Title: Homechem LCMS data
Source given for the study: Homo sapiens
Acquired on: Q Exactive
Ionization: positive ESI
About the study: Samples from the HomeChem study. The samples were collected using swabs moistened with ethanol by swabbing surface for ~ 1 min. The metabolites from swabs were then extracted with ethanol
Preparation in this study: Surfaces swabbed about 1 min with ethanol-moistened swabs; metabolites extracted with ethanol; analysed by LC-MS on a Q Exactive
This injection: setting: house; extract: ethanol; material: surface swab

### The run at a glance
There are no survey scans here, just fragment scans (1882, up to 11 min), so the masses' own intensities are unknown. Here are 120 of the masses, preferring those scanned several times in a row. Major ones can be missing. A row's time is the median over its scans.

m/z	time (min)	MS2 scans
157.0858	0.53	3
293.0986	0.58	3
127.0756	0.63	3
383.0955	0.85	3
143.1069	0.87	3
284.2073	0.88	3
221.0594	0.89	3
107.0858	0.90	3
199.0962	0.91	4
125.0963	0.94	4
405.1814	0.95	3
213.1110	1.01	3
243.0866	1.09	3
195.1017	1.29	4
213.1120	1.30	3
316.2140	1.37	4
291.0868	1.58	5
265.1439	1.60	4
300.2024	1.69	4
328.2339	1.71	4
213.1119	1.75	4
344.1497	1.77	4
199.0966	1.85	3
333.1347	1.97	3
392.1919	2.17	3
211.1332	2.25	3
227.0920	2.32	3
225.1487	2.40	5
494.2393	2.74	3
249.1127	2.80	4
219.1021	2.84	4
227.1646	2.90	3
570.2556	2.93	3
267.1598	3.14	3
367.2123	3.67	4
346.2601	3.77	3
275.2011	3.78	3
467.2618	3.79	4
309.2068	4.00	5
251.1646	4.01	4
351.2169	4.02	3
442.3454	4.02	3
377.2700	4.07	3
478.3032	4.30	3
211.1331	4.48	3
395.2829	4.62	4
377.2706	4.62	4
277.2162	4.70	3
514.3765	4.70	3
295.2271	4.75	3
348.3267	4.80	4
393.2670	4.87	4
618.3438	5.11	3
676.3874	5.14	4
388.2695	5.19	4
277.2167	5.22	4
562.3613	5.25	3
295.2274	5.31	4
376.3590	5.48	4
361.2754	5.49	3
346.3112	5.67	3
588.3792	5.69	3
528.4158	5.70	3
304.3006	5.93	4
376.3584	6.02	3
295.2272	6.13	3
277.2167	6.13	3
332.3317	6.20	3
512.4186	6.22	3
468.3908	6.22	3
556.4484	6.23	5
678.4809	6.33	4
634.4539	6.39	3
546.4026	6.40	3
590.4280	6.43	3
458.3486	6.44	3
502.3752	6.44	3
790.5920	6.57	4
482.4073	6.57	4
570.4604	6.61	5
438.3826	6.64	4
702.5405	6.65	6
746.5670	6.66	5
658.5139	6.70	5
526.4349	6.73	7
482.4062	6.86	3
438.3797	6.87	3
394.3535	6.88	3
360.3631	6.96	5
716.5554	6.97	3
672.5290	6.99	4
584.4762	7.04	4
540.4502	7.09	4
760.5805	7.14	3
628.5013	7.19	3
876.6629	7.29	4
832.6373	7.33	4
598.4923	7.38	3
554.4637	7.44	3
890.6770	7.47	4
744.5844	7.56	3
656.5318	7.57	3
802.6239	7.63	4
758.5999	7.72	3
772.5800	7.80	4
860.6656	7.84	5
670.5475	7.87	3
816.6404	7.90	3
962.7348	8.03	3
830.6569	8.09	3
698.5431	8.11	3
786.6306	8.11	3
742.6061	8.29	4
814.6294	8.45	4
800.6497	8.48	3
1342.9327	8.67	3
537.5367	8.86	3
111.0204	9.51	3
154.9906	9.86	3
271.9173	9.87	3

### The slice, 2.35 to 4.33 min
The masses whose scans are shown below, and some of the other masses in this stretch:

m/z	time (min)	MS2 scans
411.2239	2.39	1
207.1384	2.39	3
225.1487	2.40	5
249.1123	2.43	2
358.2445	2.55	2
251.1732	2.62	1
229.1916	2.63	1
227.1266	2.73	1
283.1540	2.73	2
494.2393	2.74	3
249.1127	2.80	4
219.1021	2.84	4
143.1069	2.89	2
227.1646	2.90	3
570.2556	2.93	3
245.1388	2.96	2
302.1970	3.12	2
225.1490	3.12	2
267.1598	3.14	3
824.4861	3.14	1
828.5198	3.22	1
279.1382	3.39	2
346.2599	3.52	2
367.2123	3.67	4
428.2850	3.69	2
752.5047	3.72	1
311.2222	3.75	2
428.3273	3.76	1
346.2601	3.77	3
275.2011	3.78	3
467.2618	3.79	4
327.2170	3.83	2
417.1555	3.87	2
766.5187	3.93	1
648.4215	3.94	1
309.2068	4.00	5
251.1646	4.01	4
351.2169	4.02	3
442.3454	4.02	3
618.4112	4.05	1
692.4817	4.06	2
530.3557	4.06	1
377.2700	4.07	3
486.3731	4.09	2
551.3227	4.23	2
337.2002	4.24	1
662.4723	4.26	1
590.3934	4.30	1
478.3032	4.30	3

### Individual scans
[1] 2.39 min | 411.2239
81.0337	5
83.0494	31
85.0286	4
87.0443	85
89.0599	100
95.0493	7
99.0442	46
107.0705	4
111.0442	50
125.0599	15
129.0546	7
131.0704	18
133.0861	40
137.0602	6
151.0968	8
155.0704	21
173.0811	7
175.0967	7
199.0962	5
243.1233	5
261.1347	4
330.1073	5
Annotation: C18H35O10+; most likely C18H34O10 as [M+H]+. No structure assigned.
Annotated peaks:
- m/z 81.0337 C5H5O+
- m/z 83.0494 C5H7O+
- m/z 85.0286 C4H5O2+
- m/z 87.0443 C4H7O2+
- m/z 89.0599 C4H9O2+
- m/z 95.0493 C6H7O+
- m/z 99.0442 C5H7O2+
- m/z 107.0705 C4H11O3+
- m/z 111.0442 C6H7O2+
- m/z 125.0599 C7H9O2+
- m/z 129.0546 C6H9O3+
- m/z 131.0704 C6H11O3+
- m/z 133.0861 C6H13O3+
- m/z 137.0602 C8H9O2+
- m/z 151.0968 C6H15O4+
- m/z 155.0704 C8H11O3+
- m/z 173.0811 C8H13O4+
- m/z 175.0967 C8H15O4+
- m/z 199.0962 C10H15O4+
- m/z 261.1347 C12H21O6+
Candidates for C18H34O10 [M+H]+, with the chance of each:
- OCCOCCOCCOC1COC2C(OCCOCCOCCO)COC12 (in silico): 0.10
- not listed: 0.90

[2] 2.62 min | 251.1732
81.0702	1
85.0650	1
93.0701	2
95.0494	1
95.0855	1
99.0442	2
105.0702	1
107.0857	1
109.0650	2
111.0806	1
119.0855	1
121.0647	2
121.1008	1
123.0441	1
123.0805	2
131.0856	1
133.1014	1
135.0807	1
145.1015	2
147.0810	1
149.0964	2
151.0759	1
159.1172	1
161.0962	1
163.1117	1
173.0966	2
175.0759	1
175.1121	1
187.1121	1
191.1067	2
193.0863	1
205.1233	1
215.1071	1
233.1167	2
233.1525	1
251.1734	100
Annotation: Tentatively N-[6-(propanoylamino)hexyl]propanamide, CCC(=O)NCCCCCCNC(=O)CC (C12H24N2O2, [M+Na]+). Class: Carboxylic acids and derivatives. Another ion of the same compound would help confirm this.
Annotated peaks:
- m/z 81.0702 C6H9+
- m/z 85.0650 C5H9O+
- m/z 93.0701 C7H9+
- m/z 95.0494 C6H7O+
- m/z 95.0855 C7H11+
- m/z 99.0442 C5H7O2+
- m/z 105.0702 C8H9+
- m/z 107.0857 C8H11+
- m/z 109.0650 C7H9O+
- m/z 111.0806 C7H11O+
- m/z 119.0855 C9H11+
- m/z 121.0647 C8H9O+
- m/z 121.1008 C9H13+
- m/z 123.0441 C7H7O2+
- m/z 123.0805 C8H11O+
- m/z 131.0856 C10H11+
- m/z 133.1014 C10H13+
- m/z 135.0807 C9H11O+
- m/z 145.1015 C11H13+
- m/z 149.0964 C10H13O+
- m/z 159.1172 C12H15+
- m/z 163.1117 C11H15O+
- m/z 251.1734 C12H24N2NaO2+ precursor

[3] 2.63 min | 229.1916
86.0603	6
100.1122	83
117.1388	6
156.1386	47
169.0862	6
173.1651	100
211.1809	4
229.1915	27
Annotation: Elutes with scan 2, and the two masses fit one molecule, C12H24N2O2, as [M+Na]+ there and [M+H]+ here. [M+H]+ of C12H24N2O2, probably N-[6-(propanoylamino)hexyl]propanamide, CCC(=O)NCCCCCCNC(=O)CC. Class: Carboxylic acids and derivatives.
Annotated peaks:
- m/z 86.0603 C4H8NO+ (piece *CNC(=O)CC)
- m/z 100.1122 C6H14N+
- m/z 117.1388 C6H17N2+
- m/z 156.1386 C9H18NO+ (piece *CCCCCCNC(=O)CC)
- m/z 173.1651 C9H21N2O+ (piece *NCCCCCCNC(=O)CC)
- m/z 211.1809 C12H23N2O+
- m/z 229.1915 C12H25N2O2+ precursor
Candidates for C12H24N2O2 [M+H]+, with the chance of each:
- N-[6-(propanoylamino)hexyl]propanamide, CCC(=O)NCCCCCCNC(=O)CC: 0.74
- not listed: 0.26

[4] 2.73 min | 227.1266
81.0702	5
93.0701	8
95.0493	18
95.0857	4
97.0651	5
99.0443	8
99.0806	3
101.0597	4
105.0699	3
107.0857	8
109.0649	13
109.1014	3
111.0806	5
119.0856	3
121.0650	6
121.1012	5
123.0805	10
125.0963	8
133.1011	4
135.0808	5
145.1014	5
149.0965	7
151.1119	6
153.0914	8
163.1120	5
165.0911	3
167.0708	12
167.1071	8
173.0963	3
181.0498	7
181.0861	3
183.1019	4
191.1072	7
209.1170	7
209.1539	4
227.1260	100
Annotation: Losses from the precursor: H2O to 209.1170. Small ions: 163.1120 C11H15O+, 151.1119 C10H15O+, 149.0965 C10H13O+, 135.0808 C9H11O+, 133.1011 C10H13+, 125.0963 C8H13O+, 123.0805 C8H11O+, 121.1012 C9H13+, 121.0650 C8H9O+, 119.0856 C9H11+, 111.0806 C7H11O+, 109.1014 C8H13+, 109.0649 C7H9O+, 107.0857 C8H11+, 105.0699 C8H9+, 101.0597 C5H9O2+, 99.0806 C6H11O+, 99.0443 C5H7O2+, 97.0651 C6H9O+, 95.0857 C7H11+, 95.0493 C6H7O+, 93.0701 C7H9+, 81.0702 C6H9+.

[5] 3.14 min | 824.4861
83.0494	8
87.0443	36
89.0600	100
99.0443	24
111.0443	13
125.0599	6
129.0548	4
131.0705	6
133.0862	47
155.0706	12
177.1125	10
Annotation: Tentative composition C36H74NO19+.
Annotated peaks:
- m/z 83.0494 C5H7O+
- m/z 87.0443 C4H7O2+
- m/z 89.0600 C4H9O2+
- m/z 99.0443 C5H7O2+
- m/z 111.0443 C6H7O2+
- m/z 125.0599 C7H9O2+
- m/z 129.0548 C6H9O3+
- m/z 131.0705 C6H11O3+
- m/z 133.0862 C6H13O3+
- m/z 155.0706 C8H11O3+
- m/z 177.1125 C8H17O4+
Candidates for C36H70O19 [M+NH4]+, with the chance of each:
- OCCOCCOCCOCCOCCOCCOCCOCCOC1COC2C(OCCOCCOCCOCCOCCOCCOCCO)COC12 (in silico): 0.09
- OCCOCCOCCOCCOCCOCCOCCOCCOCCOC1COC2C(OCCOCCOCCOCCOCCOCCO)COC12 (in silico): 0.03
- not listed: 0.88

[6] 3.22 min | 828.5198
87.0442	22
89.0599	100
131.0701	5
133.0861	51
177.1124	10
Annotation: Tentatively OCCOCCOCCOCCOCCOCCOCCOCCOCCOCCOCCOCCOCCOCCOCCOCCOCCOCCO (C36H74O19, [M+NH4]+). Class: Organooxygen compounds.
Annotated peaks:
- m/z 87.0442 C4H7O2+
- m/z 89.0599 C4H9O2+
- m/z 131.0701 C6H11O3+
- m/z 133.0861 C6H13O3+
- m/z 177.1124 C8H17O4+
Candidates for C36H74O19 [M+NH4]+, with the chance of each:
- OCCOCCOCCOCCOCCOCCOCCOCCOCCOCCOCCOCCOCCOCCOCCOCCOCCOCCO: 0.70
- not listed: 0.30

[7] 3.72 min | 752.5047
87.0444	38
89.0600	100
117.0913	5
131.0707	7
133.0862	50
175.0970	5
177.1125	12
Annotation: C34H74NO16+; most likely C34H70O16 as [M+NH4]+. No structure assigned. Class: Organooxygen compounds.
Annotated peaks:
- m/z 87.0444 C4H7O2+
- m/z 89.0600 C4H9O2+
- m/z 117.0913 C6H13O2+
- m/z 131.0707 C6H11O3+
- m/z 133.0862 C6H13O3+
- m/z 175.0970 C8H15O4+
- m/z 177.1125 C8H17O4+

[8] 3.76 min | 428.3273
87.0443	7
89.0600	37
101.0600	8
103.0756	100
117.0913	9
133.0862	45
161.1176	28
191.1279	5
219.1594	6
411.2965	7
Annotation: Small ions: 161.1176 C8H17O3+, 133.0862 C6H13O3+, 117.0913 C6H13O2+, 103.0756 C5H11O2+, 101.0600 C5H9O2+, 89.0600 C4H9O2+, 87.0443 C4H7O2+. Often a marker: 133.0862 (polyethylene glycol unit), 89.0600 (polyethylene glycol unit); isomers are possible.

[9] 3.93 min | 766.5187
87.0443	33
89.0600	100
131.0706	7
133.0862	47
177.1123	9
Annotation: C35H76NO16+; most likely C35H72O16 as [M+NH4]+. No structure assigned. Class: Organooxygen compounds.
Annotated peaks:
- m/z 87.0443 C4H7O2+
- m/z 89.0600 C4H9O2+
- m/z 131.0706 C6H11O3+
- m/z 133.0862 C6H13O3+
- m/z 177.1123 C8H17O4+

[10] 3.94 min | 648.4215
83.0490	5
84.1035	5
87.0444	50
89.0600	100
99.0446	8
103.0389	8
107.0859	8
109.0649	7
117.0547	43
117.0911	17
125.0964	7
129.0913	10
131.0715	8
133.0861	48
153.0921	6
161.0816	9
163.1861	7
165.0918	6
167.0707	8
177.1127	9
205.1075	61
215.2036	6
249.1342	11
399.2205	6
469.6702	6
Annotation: Small ions: 165.0918 C10H13O2+, 133.0861 C6H13O3+, 129.0913 C7H13O2+, 125.0964 C8H13O+, 117.0911 C6H13O2+, 117.0547 C5H9O3+, 109.0649 C7H9O+, 107.0859 C8H11+, 103.0389 C4H7O3+, 99.0446 C5H7O2+, 89.0600 C4H9O2+, 87.0444 C4H7O2+. Often a marker: 133.0861 (polyethylene glycol unit), 89.0600 (polyethylene glycol unit); isomers are possible. Candidate ion formulas, none certain: C35H58N3O8+ 0.16.

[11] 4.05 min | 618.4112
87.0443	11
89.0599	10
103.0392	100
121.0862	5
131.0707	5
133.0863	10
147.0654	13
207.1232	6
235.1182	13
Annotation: Small ions: 147.0654 C6H11O4+, 133.0863 C6H13O3+, 131.0707 C6H11O3+, 103.0392 C4H7O3+, 89.0599 C4H9O2+, 87.0443 C4H7O2+. Candidate ion formulas, none certain: C34H56N3O7+ 0.13.

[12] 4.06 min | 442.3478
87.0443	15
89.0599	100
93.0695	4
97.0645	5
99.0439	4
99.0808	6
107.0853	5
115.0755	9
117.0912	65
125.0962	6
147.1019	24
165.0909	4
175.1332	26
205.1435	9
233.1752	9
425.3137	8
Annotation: Small ions: 147.1019 C7H15O3+, 125.0962 C8H13O+, 117.0912 C6H13O2+, 115.0755 C6H11O2+, 99.0808 C6H11O+, 89.0599 C4H9O2+, 87.0443 C4H7O2+. Often a marker: 89.0599 (polyethylene glycol unit); isomers are possible.

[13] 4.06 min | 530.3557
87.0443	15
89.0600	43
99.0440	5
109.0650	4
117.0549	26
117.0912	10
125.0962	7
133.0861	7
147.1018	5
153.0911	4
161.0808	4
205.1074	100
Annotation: C24H52NO11+; most likely C24H48O11 as [M+NH4]+. No structure assigned.
Annotated peaks:
- m/z 87.0443 C4H7O2+
- m/z 89.0600 C4H9O2+
- m/z 99.0440 C5H7O2+
- m/z 109.0650 C7H9O+
- m/z 117.0549 C5H9O3+
- m/z 117.0912 C6H13O2+
- m/z 125.0962 C8H13O+
- m/z 133.0861 C6H13O3+
- m/z 147.1018 C7H15O3+
- m/z 153.0911 C9H13O2+
- m/z 161.0808 C7H13O4+
- m/z 205.1074 C9H17O5+

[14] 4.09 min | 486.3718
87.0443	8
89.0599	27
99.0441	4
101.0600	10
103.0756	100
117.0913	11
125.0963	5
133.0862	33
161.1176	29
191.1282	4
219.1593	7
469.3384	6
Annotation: Small ions: 161.1176 C8H17O3+, 133.0862 C6H13O3+, 117.0913 C6H13O2+, 103.0756 C5H11O2+, 101.0600 C5H9O2+, 89.0599 C4H9O2+, 87.0443 C4H7O2+. Often a marker: 133.0862 (polyethylene glycol unit), 89.0599 (polyethylene glycol unit); isomers are possible.

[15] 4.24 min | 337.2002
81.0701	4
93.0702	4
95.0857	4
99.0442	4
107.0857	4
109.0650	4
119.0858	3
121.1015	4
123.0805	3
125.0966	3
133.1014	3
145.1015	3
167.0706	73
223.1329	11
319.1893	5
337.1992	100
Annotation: Candidate ion formulas, none certain: C19H29O5+ 0.76; C17H30NaO5+ 0.09. Under C19H29O5+: assigned ions: 223.1329 C13H19O3+, 167.0706 C9H11O3+, 145.1015 C11H13+, 133.1014 C10H13+, 125.0966 C8H13O+, 123.0805 C8H11O+, 121.1015 C9H13+, 119.0858 C9H11+, 109.0650 C7H9O+, 107.0857 C8H11+, 99.0442 C5H7O2+, 95.0857 C7H11+, 93.0702 C7H9+, 81.0701 C6H9+.

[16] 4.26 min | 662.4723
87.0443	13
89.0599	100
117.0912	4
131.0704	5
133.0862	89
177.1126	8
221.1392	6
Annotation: C31H68NO13+; most likely C31H64O13 as [M+NH4]+. No structure assigned.
Annotated peaks:
- m/z 87.0443 C4H7O2+
- m/z 89.0599 C4H9O2+
- m/z 117.0912 C6H13O2+
- m/z 131.0704 C6H11O3+
- m/z 133.0862 C6H13O3+
- m/z 177.1126 C8H17O4+
- m/z 221.1392 C10H21O5+
Candidates for C31H64O13 [M+NH4]+, with the chance of each:
- CCCCCCCOCCOCCOCCOCCOCCOCCOCCOCCOCCOCCOCCOCCO: 0.19
- CC(CO)OCC(C)OCC(C)OCC(C)OCC(C)OCC(C)OCC(C)OCCOCCOCCOCCOCCO (in silico): 0.07
- not listed: 0.74

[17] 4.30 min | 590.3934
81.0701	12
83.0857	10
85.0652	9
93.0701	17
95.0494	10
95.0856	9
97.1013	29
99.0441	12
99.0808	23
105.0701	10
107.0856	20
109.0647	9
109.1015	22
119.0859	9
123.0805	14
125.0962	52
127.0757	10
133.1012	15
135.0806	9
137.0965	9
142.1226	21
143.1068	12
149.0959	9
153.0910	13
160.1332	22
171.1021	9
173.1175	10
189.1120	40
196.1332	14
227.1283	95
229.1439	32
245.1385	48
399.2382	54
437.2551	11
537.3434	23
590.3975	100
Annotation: Small ions: 173.1175 C9H17O3+, 171.1021 C9H15O3+, 143.1068 C8H15O2+, 142.1226 C8H16NO+, 137.0965 C9H13O+, 135.0806 C9H11O+, 133.1012 C10H13+, 127.0757 C7H11O2+, 125.0962 C8H13O+, 123.0805 C8H11O+, 119.0859 C9H11+, 109.1015 C8H13+, 109.0647 C7H9O+, 107.0856 C8H11+, 105.0701 C8H9+, 99.0808 C6H11O+, 99.0441 C5H7O2+, 97.1013 C7H13+, 95.0856 C7H11+, 95.0494 C6H7O+, 93.0701 C7H9+, 85.0652 C5H9O+, 83.0857 C6H11+, 81.0701 C6H9+. Candidate ion formulas, none certain: C30H56NO10+ 0.18.

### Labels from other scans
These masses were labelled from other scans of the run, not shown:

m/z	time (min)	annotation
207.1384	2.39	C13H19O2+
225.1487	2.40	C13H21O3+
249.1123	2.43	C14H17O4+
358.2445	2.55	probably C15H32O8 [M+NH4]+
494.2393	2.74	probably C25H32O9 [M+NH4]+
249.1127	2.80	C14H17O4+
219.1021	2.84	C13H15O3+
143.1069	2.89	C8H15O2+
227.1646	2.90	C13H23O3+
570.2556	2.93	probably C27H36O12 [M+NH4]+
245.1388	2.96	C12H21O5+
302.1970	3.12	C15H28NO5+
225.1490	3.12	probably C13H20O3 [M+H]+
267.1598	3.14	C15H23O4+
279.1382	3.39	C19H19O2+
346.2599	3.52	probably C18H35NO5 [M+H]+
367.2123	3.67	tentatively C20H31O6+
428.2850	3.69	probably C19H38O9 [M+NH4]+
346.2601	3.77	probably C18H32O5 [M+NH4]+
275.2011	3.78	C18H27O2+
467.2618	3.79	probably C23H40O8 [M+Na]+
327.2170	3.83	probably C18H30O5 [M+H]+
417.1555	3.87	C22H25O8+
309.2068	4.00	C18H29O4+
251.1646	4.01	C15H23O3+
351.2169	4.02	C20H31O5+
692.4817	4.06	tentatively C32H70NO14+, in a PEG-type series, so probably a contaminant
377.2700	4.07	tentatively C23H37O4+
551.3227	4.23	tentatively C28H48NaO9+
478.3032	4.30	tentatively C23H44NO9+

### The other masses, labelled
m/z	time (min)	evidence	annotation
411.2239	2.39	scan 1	probably C18H34O10 [M+H]+
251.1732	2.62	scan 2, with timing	probably [M+Na]+ of the molecule that gives 229.1916 (likely N-[6-(propanoylamino)hexyl]propanamide)
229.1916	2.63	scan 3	likely N-[6-(propanoylamino)hexyl]propanamide, C12H24N2O2 [M+H]+
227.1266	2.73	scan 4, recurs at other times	unlabelled (perhaps background, or a peak's tail)
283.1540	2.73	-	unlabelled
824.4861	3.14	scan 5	tentatively C36H74NO19+, in a PEG-type series, so probably a contaminant
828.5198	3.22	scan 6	tentatively OCCOCCOCCOCCOCCOCCOCCOCCOCCOCCOCCOCCOCCOCCOCCOCCOCCOCCO, C36H74O19 [M+NH4]+, usually a lab contaminant
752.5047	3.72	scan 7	probably C34H70O16 [M+NH4]+
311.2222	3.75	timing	probably [M+H-H2O]+ of the molecule that gives 346.2601 (C18H32O5)
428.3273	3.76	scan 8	unlabelled
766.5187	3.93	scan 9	probably C35H72O16 [M+NH4]+, in a PEG-type series, so probably a contaminant
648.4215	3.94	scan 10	unlabelled
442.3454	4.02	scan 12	unlabelled
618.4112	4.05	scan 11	unlabelled
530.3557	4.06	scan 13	probably C24H48O11 [M+NH4]+
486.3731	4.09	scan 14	unlabelled
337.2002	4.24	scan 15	unlabelled
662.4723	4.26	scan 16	probably C31H64O13 [M+NH4]+
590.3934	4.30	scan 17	unlabelled

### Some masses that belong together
- At 2.63 min, 2 masses probably come from one molecule, likely N-[6-(propanoylamino)hexyl]propanamide (C12H24N2O2): 229.1916 [M+H]+ and 251.1732 [M+Na]+.
- At 3.77 min, 2 masses probably come from one molecule, C18H32O5: 346.2601 [M+NH4]+ and 311.2222 [M+H-H2O]+.